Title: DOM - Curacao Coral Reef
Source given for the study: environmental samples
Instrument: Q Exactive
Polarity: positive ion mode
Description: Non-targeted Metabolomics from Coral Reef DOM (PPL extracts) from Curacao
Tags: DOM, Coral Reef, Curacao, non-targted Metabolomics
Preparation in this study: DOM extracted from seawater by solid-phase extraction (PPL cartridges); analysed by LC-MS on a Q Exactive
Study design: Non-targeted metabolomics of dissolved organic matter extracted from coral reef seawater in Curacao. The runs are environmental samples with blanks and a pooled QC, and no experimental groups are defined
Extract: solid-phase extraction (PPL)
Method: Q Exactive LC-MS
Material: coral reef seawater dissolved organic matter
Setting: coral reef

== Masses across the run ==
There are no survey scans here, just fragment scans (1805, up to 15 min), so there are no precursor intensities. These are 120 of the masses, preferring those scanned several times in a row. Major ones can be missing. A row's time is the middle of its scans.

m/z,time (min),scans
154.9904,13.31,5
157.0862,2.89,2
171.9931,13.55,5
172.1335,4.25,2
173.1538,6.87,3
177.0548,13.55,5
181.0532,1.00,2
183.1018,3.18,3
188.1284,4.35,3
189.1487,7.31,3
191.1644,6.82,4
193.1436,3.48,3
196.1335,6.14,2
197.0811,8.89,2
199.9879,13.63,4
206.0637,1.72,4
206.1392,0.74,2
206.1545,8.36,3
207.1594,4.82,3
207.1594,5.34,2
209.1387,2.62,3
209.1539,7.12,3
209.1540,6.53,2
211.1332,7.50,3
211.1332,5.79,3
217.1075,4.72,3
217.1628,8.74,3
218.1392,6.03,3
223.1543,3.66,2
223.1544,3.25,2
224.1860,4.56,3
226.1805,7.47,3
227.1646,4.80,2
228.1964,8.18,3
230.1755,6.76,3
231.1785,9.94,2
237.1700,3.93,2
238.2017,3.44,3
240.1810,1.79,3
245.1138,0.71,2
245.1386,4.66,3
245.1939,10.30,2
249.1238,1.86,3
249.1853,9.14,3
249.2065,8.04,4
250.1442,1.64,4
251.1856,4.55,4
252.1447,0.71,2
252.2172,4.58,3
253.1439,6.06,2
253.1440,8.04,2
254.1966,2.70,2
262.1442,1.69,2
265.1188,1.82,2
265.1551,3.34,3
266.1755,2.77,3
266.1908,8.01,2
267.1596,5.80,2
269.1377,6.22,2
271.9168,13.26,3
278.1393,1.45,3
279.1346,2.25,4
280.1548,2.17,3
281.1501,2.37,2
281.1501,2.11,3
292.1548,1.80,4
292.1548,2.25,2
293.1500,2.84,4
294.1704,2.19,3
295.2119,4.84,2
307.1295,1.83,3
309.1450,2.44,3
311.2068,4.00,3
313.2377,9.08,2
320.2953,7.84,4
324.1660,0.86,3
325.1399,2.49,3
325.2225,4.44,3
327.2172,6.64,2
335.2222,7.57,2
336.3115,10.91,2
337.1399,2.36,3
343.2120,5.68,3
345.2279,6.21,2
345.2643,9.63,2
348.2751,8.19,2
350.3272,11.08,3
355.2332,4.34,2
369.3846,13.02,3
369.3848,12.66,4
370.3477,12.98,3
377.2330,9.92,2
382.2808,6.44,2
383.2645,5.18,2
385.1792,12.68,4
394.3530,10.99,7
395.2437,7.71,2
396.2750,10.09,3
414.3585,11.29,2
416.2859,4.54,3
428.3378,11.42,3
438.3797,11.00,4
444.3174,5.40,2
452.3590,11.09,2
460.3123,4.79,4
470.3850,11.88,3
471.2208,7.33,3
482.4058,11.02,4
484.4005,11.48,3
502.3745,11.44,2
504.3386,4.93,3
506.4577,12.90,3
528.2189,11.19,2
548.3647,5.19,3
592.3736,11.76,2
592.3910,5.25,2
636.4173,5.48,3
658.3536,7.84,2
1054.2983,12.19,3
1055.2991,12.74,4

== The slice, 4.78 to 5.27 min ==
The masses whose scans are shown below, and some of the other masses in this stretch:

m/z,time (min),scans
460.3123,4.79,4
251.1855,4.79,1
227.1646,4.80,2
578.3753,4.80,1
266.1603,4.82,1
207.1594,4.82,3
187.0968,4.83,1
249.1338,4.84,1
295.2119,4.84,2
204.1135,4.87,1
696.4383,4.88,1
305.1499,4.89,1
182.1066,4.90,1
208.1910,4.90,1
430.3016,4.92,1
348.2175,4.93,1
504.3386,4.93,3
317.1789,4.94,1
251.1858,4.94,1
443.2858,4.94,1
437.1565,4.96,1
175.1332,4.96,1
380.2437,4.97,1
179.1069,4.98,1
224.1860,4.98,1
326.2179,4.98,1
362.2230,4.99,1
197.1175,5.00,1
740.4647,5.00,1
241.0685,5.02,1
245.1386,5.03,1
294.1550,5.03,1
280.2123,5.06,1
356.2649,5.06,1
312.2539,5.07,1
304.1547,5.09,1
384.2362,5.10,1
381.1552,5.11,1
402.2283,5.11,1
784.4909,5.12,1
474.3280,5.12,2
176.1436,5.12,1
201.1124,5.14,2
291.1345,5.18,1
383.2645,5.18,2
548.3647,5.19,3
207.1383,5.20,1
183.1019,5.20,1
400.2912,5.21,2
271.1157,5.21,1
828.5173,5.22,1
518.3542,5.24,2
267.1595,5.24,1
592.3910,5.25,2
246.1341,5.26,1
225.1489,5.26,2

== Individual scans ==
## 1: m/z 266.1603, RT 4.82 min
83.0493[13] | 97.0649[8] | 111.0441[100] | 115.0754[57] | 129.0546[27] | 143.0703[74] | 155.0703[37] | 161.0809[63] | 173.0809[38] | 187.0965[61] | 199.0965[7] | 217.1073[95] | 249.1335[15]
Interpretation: Likely formula C11H20O6 ([M+NH4]+, ion C11H24NO6+).
Ranked candidates for C11H20O6 [M+NH4]+:
0.15 6-O-[2-(2-hydroxyethoxy)ethyl] 1-O-methyl hexanedioate, COC(=O)CCCCC(=O)OCCOCCO (in silico)
0.03 O=C(O)CCCCCC(=O)OCCOCCO (in silico)
0.82 something else
Peak assignments:
249.1335 = C11H21O6+
217.1073 = C10H17O5+
199.0965 = C10H15O4+
187.0965 = C9H15O4+
173.0809 = C8H13O4+
161.0809 = C7H13O4+
155.0703 = C8H11O3+
143.0703 = C7H11O3+
129.0546 = C6H9O3+
115.0754 = C6H11O2+
111.0441 = C6H7O2+
97.0649 = C6H9O+
83.0493 = C5H7O+

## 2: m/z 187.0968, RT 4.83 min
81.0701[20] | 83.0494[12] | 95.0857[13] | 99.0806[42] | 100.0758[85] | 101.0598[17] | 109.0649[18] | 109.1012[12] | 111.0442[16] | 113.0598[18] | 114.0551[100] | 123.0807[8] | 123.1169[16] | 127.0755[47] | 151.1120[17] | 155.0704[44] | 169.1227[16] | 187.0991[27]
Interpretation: Ion formula C9H15O4+; adduct and structure open.
Peak assignments:
155.0704 = C8H11O3+
127.0755 = C7H11O2+
123.0807 = C8H11O+
113.0598 = C6H9O2+
111.0442 = C6H7O2+
109.1012 = C8H13+
109.0649 = C7H9O+
101.0598 = C5H9O2+
99.0806 = C6H11O+
95.0857 = C7H11+
83.0494 = C5H7O+
81.0701 = C6H9+

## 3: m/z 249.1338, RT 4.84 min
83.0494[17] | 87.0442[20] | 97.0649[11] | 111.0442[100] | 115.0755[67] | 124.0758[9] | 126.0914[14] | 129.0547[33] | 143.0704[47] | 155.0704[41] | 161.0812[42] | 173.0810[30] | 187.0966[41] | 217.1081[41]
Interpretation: Elutes with scan 1, and the two masses fit one molecule, C11H20O6, as [M+NH4]+ there and [M+H]+ here. The ion is then C11H21O6+.
Ranked candidates for C11H20O6 [M+H]+:
0.13 6-O-[2-(2-hydroxyethoxy)ethyl] 1-O-methyl hexanedioate, COC(=O)CCCCC(=O)OCCOCCO (in silico)
0.04 O=C(O)CCCCCC(=O)OCCOCCO (in silico)
0.83 something else
Peak assignments:
217.1081 = C10H17O5+
187.0966 = C9H15O4+
173.0810 = C8H13O4+
161.0812 = C7H13O4+
155.0704 = C8H11O3+
143.0704 = C7H11O3+
129.0547 = C6H9O3+
115.0755 = C6H11O2+
111.0442 = C6H7O2+
97.0649 = C6H9O+
87.0442 = C4H7O2+
83.0494 = C5H7O+

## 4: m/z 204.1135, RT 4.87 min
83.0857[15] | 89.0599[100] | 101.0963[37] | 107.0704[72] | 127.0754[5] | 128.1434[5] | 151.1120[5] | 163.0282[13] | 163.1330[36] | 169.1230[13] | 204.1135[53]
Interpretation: Low-mass fragments fit 151.1120 C10H15O+, 128.1434 C8H18N+, 127.0754 C7H11O2+, 101.0963 C6H13O+, 83.0857 C6H11+. Formula: undetermined. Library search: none.

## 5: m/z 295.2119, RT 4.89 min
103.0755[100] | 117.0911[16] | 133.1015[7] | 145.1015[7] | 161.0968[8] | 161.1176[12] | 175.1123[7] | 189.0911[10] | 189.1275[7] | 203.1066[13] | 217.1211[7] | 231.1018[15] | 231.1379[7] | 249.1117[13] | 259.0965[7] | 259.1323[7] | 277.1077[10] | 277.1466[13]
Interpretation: Likely formula C14H30O6 ([M+H]+, ion C14H31O6+).
Peak assignments:
161.1176 = C8H17O3+
161.0968 = C11H13O+
145.1015 = C11H13+
133.1015 = C10H13+
117.0911 = C6H13O2+
103.0755 = C5H11O2+

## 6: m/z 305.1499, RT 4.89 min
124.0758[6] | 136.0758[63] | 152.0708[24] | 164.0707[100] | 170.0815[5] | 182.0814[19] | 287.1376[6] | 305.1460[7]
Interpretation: Ion formula C16H21N2O4+; adduct and structure open. Likely class: Pyridines and derivatives.
Peak assignments:
182.0814 = C9H12NO3+
170.0815 = C8H12NO3+
164.0707 = C9H10NO2+
152.0708 = C8H10NO2+
136.0758 = C8H10NO+
124.0758 = C7H10NO+

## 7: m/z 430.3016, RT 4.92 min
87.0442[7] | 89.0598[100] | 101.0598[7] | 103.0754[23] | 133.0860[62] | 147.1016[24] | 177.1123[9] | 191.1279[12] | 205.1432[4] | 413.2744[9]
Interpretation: Likely formula C19H40O9 ([M+NH4]+, ion C19H44NO9+). Likely class: Organooxygen compounds.
Peak assignments:
413.2744 = C19H41O9+
205.1432 = C10H21O4+
191.1279 = C9H19O4+
177.1123 = C8H17O4+
147.1016 = C7H15O3+
133.0860 = C6H13O3+
103.0754 = C5H11O2+
101.0598 = C5H9O2+
89.0598 = C4H9O2+
87.0442 = C4H7O2+

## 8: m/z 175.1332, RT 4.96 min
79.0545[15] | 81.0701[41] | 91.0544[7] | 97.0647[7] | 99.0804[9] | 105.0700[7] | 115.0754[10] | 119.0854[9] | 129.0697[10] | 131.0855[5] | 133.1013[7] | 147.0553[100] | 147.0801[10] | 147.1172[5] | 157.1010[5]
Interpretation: Likely formula C9H18O3 ([M+H]+, ion C9H19O3+).

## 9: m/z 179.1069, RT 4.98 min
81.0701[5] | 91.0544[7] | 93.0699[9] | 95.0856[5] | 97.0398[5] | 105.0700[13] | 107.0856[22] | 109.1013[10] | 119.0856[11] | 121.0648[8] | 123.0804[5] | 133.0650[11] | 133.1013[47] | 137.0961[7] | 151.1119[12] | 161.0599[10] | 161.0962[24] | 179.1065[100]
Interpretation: Ion formula C11H15O2+; adduct and structure open.
Peak assignments:
179.1065 = C11H15O2+ (precursor)
161.0962 = C11H13O+
151.1119 = C10H15O+
137.0961 = C9H13O+
133.1013 = C10H13+
133.0650 = C9H9O+
123.0804 = C8H11O+
121.0648 = C8H9O+
119.0856 = C9H11+
109.1013 = C8H13+
107.0856 = C8H11+
105.0700 = C8H9+
95.0856 = C7H11+
93.0699 = C7H9+
91.0544 = C7H7+
81.0701 = C6H9+

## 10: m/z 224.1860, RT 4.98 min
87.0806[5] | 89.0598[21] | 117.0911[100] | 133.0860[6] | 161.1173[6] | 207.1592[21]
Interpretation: [M+NH4]+ of C10H22O4; best candidate, uncertain: 1-ethoxy-2-[2-(2-ethoxyethoxy)ethoxy]ethane, CCOCCOCCOCCOCC.
Ranked candidates for C10H22O4 [M+NH4]+:
0.60 1-ethoxy-2-[2-(2-ethoxyethoxy)ethoxy]ethane, CCOCCOCCOCCOCC
0.40 something else
Peak assignments:
207.1592 = C10H23O4+
161.1173 = C8H17O3+
117.0911 = C6H13O2+
89.0598 = C4H9O2+
87.0806 = C5H11O+

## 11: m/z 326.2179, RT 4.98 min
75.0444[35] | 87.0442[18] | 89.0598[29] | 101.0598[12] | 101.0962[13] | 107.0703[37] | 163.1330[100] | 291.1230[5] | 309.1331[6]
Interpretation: Likely formula C14H28O7 ([M+NH4]+, ion C14H32NO7+). Likely class: Organooxygen compounds.
Ranked candidates for C14H28O7 [M+NH4]+:
0.14 CCCCOCCOCCOC1OC(C)C(O)C(O)C1O (in silico)
0.05 CC(C)COCCOCCOC1OC(C)C(O)C(O)C1O
0.81 something else
Peak assignments:
163.1330 = C8H19O3+
107.0703 = C4H11O3+
101.0962 = C6H13O+
101.0598 = C5H9O2+
89.0598 = C4H9O2+
87.0442 = C4H7O2+
75.0444 = C3H7O2+

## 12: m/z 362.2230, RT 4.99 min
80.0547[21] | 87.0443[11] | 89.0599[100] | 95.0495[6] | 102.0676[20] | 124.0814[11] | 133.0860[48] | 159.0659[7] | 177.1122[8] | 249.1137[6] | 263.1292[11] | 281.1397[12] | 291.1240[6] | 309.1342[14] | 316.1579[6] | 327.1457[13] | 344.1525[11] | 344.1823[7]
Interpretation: Low-mass fragments fit 133.0860 C6H13O3+, 95.0495 C6H7O+, 89.0599 C4H9O2+, 87.0443 C4H7O2+. Commonly read as 133.0860 (polyethylene glycol unit), 89.0599 (polyethylene glycol unit), though other structures fit. Formula: undetermined. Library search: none.

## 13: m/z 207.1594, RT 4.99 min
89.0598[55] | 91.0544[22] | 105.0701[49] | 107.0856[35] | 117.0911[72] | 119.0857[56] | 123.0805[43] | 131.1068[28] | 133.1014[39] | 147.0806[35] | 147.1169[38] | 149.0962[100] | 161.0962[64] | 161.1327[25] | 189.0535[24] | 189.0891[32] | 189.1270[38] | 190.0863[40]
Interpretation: Likely formula C10H22O4 ([M+H]+, ion C10H23O4+).

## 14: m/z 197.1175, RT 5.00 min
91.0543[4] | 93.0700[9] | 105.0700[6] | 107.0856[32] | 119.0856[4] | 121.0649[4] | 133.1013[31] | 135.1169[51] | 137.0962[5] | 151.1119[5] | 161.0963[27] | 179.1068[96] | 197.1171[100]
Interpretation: [M+H]+, C11H16O3, CC1(C)CC(O)CC2(C)OC(=O)C=C12, Loliolide [level 2].
Peak assignments:
197.1171 = C11H17O3+ (precursor)
179.1068 = C11H15O2+
161.0963 = C11H13O+
151.1119 = C10H15O+
137.0962 = C9H13O+
135.1169 = C10H15+
133.1013 = C10H13+
121.0649 = C8H9O+
119.0856 = C9H11+
107.0856 = C8H11+
105.0700 = C8H9+
93.0700 = C7H9+
91.0543 = C7H7+

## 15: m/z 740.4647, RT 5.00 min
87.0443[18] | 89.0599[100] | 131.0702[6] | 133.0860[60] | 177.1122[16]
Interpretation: [M+NH4]+ of C32H66O17, probably HO-PEG16-OH, OCCOCCOCCOCCOCCOCCOCCOCCOCCOCCOCCOCCOCCOCCOCCOCCO.
Ranked candidates for C32H66O17 [M+NH4]+:
0.84 HO-PEG16-OH, OCCOCCOCCOCCOCCOCCOCCOCCOCCOCCOCCOCCOCCOCCOCCOCCO
0.16 something else
Peak assignments:
177.1122 = C8H17O4+ from *CCOCCOCCOCCO
133.0860 = C6H13O3+ from *CCOCCOCCO
131.0702 = C6H11O3+
89.0599 = C4H9O2+ from *CCOCCO
87.0443 = C4H7O2+

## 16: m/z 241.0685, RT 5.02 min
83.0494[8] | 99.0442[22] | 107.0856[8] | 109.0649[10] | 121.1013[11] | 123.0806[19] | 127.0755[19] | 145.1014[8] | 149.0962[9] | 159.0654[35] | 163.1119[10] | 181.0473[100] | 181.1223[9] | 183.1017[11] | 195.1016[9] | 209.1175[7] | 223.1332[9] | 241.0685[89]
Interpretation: Tentative composition C9H14NaO6+.
Ranked candidates for C9H14O6 [M+Na]+:
0.25 triacetin, CC(=O)OCC(COC(C)=O)OC(C)=O
0.05 3-acetyloxy-2-(acetyloxymethyl)-2-methylpropanoic acid, CC(=O)OCC(C)(COC(C)=O)C(=O)O
0.70 something else
Peak assignments:
241.0685 = C9H14NaO6+ (precursor)
181.0473 = C7H10NaO4+
159.0654 = C7H11O4+
127.0755 = C7H11O2+
123.0806 = C8H11O+
109.0649 = C7H9O+
99.0442 = C5H7O2+
83.0494 = C5H7O+

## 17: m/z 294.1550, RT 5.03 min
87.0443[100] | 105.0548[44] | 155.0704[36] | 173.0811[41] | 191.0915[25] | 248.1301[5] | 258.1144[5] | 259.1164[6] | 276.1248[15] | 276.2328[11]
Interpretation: [M+NH4]+ of C12H20O7; best candidate, uncertain: 3R-[3R-(3R-Hydroxybutyryloxy)-butyryloxy)buteric acid, CC(O)CC(=O)OC(C)CC(=O)OC(C)CC(=O)O. Likely class: Carboxylic acids and derivatives.
Ranked candidates for C12H20O7 [M+NH4]+:
0.68 3R-[3R-(3R-Hydroxybutyryloxy)-butyryloxy)buteric acid, CC(O)CC(=O)OC(C)CC(=O)OC(C)CC(=O)O
0.32 something else
Peak assignments:
191.0915 = C8H15O5+
173.0811 = C8H13O4+
155.0704 = C8H11O3+
105.0548 = C4H9O3+
87.0443 = C4H7O2+

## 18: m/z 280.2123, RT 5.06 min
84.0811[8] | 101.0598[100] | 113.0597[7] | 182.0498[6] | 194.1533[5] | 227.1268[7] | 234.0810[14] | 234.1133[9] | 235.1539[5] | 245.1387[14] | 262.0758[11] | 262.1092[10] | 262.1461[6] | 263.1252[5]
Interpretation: Tentative composition C13H30NO5+. This spectrum alone may not be enough to confirm it.
Peak assignments:
235.1539 = C11H23O5+
194.1533 = C12H20NO+
113.0597 = C6H9O2+
101.0598 = C5H9O2+
84.0811 = C5H10N+

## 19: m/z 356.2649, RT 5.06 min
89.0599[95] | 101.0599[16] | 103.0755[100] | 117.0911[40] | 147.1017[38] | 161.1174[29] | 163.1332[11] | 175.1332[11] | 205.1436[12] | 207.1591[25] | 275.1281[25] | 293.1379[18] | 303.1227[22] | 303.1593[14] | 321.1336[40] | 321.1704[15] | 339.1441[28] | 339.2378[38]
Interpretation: Likely formula C16H34O7 ([M+NH4]+, ion C16H38NO7+).
Peak assignments:
339.2378 = C16H35O7+
207.1591 = C10H23O4+
175.1332 = C9H19O3+
163.1332 = C8H19O3+
161.1174 = C8H17O3+
147.1017 = C7H15O3+
117.0911 = C6H13O2+
103.0755 = C5H11O2+
101.0599 = C5H9O2+
89.0599 = C4H9O2+

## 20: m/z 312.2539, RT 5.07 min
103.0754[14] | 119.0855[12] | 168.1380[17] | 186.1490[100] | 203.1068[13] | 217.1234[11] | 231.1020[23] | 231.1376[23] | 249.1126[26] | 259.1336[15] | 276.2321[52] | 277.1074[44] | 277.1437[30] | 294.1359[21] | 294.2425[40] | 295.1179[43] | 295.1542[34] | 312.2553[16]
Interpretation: Likely formula C18H33NO3 ([M+H]+, ion C18H34NO3+).

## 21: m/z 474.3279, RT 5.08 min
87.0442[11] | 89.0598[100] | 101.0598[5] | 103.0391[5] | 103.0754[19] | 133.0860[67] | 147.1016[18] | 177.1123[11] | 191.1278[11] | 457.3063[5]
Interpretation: Likely formula C21H44O10 ([M+NH4]+, ion C21H48NO10+).
Ranked candidates for C21H44O10 [M+NH4]+:
0.12 CCOCCOCCOCCOCCOCCOCCOCCOCCOCCOC
0.88 something else
Peak assignments:
191.1278 = C9H19O4+
177.1123 = C8H17O4+
147.1016 = C7H15O3+
133.0860 = C6H13O3+
103.0754 = C5H11O2+
103.0391 = C4H7O3+
101.0598 = C5H9O2+
89.0598 = C4H9O2+
87.0442 = C4H7O2+

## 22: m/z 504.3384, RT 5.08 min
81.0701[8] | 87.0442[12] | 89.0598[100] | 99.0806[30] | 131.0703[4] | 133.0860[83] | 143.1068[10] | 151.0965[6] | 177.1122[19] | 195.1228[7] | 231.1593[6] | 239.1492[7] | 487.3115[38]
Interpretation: Likely formula C22H46O11 ([M+NH4]+, ion C22H50NO11+).
Peak assignments:
487.3115 = C22H47O11+
239.1492 = C10H23O6+
231.1593 = C12H23O4+
195.1228 = C8H19O5+
177.1122 = C8H17O4+
151.0965 = C6H15O4+
143.1068 = C8H15O2+
133.0860 = C6H13O3+
131.0703 = C6H11O3+
99.0806 = C6H11O+
89.0598 = C4H9O2+
87.0442 = C4H7O2+
81.0701 = C6H9+

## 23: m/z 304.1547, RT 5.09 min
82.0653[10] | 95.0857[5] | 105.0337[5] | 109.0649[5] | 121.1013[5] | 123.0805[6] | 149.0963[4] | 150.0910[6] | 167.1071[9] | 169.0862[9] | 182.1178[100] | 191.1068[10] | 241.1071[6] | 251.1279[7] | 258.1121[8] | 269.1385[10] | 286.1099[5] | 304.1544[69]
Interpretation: [M+H]+ of C17H21NO4: Cocaine, COC(=O)C1C(OC(=O)c2ccccc2)CC2CCC1N2C, or an isomer much like it.
Ranked candidates for C17H21NO4 [M+H]+:
0.22 Cocaine, COC(=O)C1C(OC(=O)c2ccccc2)CC2CCC1N2C
0.78 something else
Peak assignments:
304.1544 = C17H22NO4+ (precursor)
258.1121 = C15H16NO3+
251.1279 = C14H19O4+
191.1068 = C12H15O2+
182.1178 = C10H16NO2+
169.0862 = C9H13O3+
167.1071 = C10H15O2+
150.0910 = C9H12NO+
149.0963 = C10H13O+
123.0805 = C8H11O+
121.1013 = C9H13+
109.0649 = C7H9O+
105.0337 = C7H5O+
95.0857 = C7H11+
82.0653 = C5H8N+

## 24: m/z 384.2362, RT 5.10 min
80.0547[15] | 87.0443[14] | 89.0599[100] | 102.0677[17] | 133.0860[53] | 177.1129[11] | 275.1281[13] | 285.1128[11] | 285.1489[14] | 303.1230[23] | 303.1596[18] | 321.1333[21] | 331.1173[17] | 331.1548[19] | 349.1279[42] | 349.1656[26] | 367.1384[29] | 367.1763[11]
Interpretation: Low-mass fragments fit 133.0860 C6H13O3+, 89.0599 C4H9O2+, 87.0443 C4H7O2+. Commonly read as 133.0860 (polyethylene glycol unit), 89.0599 (polyethylene glycol unit), though other structures fit. Formula: undetermined. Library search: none.

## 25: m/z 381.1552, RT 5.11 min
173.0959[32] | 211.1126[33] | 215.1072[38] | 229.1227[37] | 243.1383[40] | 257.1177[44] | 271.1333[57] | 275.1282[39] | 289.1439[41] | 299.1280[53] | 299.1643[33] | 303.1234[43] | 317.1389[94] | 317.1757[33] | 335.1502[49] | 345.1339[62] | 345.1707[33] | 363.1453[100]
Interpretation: Mass differences fit H2O to 363.1453, 2 H2O to 345.1339, CH2O2 to 335.1502, CH2O2 + H2O to 317.1389. Low-mass fragments fit 173.0959 C12H13O+. Formula: undetermined. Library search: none.

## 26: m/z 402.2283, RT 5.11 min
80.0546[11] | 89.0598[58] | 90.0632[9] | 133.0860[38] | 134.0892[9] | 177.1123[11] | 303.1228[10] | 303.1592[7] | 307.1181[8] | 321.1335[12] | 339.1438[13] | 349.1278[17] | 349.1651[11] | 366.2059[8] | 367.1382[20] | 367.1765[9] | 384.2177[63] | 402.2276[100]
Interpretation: Likely formula C23H31NO5 ([M+H]+, ion C23H32NO5+).
Peak assignments:
402.2276 = C23H32NO5+ (precursor)
384.2177 = C23H30NO4+
366.2059 = C23H28NO3+
303.1592 = C18H23O4+
303.1228 = C17H19O5+

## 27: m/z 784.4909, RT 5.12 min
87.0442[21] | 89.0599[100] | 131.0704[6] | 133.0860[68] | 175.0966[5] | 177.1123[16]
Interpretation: [M+NH4]+ of C34H70O18, probably HO-PEG17-OH, OCCOCCOCCOCCOCCOCCOCCOCCOCCOCCOCCOCCOCCOCCOCCOCCOCCO.
Ranked candidates for C34H70O18 [M+NH4]+:
0.87 HO-PEG17-OH, OCCOCCOCCOCCOCCOCCOCCOCCOCCOCCOCCOCCOCCOCCOCCOCCOCCO
0.13 something else
Peak assignments:
177.1123 = C8H17O4+ from *CCOCCOCCOCCO
175.0966 = C8H15O4+
133.0860 = C6H13O3+ from *CCOCCOCCO
131.0704 = C6H11O3+
89.0599 = C4H9O2+ from *CCOCCO
87.0442 = C4H7O2+

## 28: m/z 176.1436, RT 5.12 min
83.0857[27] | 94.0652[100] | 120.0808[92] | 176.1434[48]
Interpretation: Ion formula C12H18N+; adduct and structure open.
Peak assignments:
176.1434 = C12H18N+ (precursor)
120.0808 = C8H10N+
94.0652 = C6H8N+
83.0857 = C6H11+

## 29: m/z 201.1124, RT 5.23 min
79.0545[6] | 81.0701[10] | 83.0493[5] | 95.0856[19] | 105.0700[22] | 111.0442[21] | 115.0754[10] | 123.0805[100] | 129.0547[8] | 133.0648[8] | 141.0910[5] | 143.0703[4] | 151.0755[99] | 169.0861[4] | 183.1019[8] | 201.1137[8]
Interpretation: Likely formula C10H16O4 ([M+H]+, ion C10H17O4+).
Peak assignments:
201.1137 = C10H17O4+ (precursor)
183.1019 = C10H15O3+
169.0861 = C9H13O3+
151.0755 = C9H11O2+
143.0703 = C7H11O3+
141.0910 = C8H13O2+
133.0648 = C9H9O+
129.0547 = C6H9O3+
123.0805 = C8H11O+
115.0754 = C6H11O2+
111.0442 = C6H7O2+
105.0700 = C8H9+
95.0856 = C7H11+
83.0493 = C5H7O+
81.0701 = C6H9+
79.0545 = C6H7+

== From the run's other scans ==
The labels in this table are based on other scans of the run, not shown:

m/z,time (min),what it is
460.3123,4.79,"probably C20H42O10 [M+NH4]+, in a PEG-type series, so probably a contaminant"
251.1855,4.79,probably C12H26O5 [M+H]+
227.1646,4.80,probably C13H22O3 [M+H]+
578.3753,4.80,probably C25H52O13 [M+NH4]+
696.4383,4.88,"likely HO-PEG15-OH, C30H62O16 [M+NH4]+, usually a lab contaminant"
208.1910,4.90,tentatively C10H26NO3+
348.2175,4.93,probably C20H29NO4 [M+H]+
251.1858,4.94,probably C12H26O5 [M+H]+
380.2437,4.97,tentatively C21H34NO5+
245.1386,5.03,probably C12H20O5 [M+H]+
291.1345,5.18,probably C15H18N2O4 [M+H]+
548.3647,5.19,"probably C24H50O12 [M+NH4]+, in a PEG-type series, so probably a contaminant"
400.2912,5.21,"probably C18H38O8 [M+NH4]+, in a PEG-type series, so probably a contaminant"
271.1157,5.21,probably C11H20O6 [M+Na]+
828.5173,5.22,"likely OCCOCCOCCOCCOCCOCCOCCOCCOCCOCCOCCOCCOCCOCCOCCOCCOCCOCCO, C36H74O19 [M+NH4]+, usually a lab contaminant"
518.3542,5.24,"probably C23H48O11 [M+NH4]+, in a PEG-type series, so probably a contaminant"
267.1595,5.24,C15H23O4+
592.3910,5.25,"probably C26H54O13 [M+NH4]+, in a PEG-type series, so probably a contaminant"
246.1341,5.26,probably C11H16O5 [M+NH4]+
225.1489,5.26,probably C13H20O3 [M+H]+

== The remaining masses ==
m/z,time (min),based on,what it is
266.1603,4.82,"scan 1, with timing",probably [M+NH4]+ of the molecule that gives 249.1338 (C11H20O6)
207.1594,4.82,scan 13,probably C10H22O4 [M+H]+
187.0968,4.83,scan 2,C9H15O4+
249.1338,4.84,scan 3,probably C11H20O6 [M+H]+
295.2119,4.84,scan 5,probably C14H30O6 [M+H]+
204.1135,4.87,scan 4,unassigned
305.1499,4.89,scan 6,C16H21N2O4+
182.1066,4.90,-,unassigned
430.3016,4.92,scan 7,"probably C19H40O9 [M+NH4]+, in a PEG-type series, so probably a contaminant"
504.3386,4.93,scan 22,"probably C22H46O11 [M+NH4]+, in a PEG-type series, so probably a contaminant"
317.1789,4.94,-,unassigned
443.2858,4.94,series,"likely a PEG-type polymer or detergent, one of a series with steps of C2H4O"
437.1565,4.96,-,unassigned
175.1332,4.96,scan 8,probably C9H18O3 [M+H]+
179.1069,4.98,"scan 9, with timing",probably [M+H-H2O]+ of the molecule that gives 197.1175 (putatively Loliolide)
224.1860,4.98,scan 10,"tentatively 1-ethoxy-2-[2-(2-ethoxyethoxy)ethoxy]ethane, C10H22O4 [M+NH4]+, usually a lab contaminant"
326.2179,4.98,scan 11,probably C14H28O7 [M+NH4]+
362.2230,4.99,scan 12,unassigned
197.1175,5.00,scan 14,"putatively Loliolide, C11H16O3 [M+H]+"
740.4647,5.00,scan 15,"likely HO-PEG16-OH, C32H66O17 [M+NH4]+, usually a lab contaminant"
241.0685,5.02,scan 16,tentatively C9H14NaO6+
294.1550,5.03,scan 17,"tentatively 3R-[3R-(3R-Hydroxybutyryloxy)-butyryloxy)buteric acid, C12H20O7 [M+NH4]+"
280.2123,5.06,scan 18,tentatively C13H30NO5+
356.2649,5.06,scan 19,"probably C16H34O7 [M+NH4]+, in a PEG-type series, so probably a contaminant"
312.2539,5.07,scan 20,probably C18H33NO3 [M+H]+
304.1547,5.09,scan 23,"Cocaine or an isomer, C17H21NO4 [M+H]+"
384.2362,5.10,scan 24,unassigned
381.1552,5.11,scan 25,unassigned
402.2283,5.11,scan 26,probably C23H31NO5 [M+H]+
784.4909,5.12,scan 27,"likely HO-PEG17-OH, C34H70O18 [M+NH4]+, usually a lab contaminant"
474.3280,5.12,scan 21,"probably C21H44O10 [M+NH4]+, in a PEG-type series, so probably a contaminant"
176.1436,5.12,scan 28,C12H18N+
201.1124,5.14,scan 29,probably C10H16O4 [M+H]+
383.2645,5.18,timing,"probably [M+H]+ of the molecule that gives 400.2912 (C18H38O8), in a PEG-type series, so probably a contaminant"
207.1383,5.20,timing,probably [M+H-H2O]+ of the molecule that gives 225.1489 (C13H20O3)
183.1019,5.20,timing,probably [M+H-H2O]+ of the molecule that gives 201.1124 (C10H16O4)

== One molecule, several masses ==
- At 4.84 min, 2 masses probably come from one molecule, C11H20O6: 249.1338 [M+H]+ and 266.1603 [M+NH4]+.
- At 5.00 min, 2 masses probably come from one molecule, putatively Loliolide (C11H16O3): 197.1175 [M+H]+ and 179.1069 [M+H-H2O]+.
- At 5.14 min, 2 masses probably come from one molecule, C10H16O4: 201.1124 [M+H]+ and 183.1019 [M+H-H2O]+.
- At 5.21 min, 2 masses probably come from one molecule, C18H38O8, in a PEG-type series, so probably a contaminant: 400.2912 [M+NH4]+ and 383.2645 [M+H]+.
- At 5.26 min, 2 masses probably come from one molecule, C13H20O3: 225.1489 [M+H]+ and 207.1383 [M+H-H2O]+.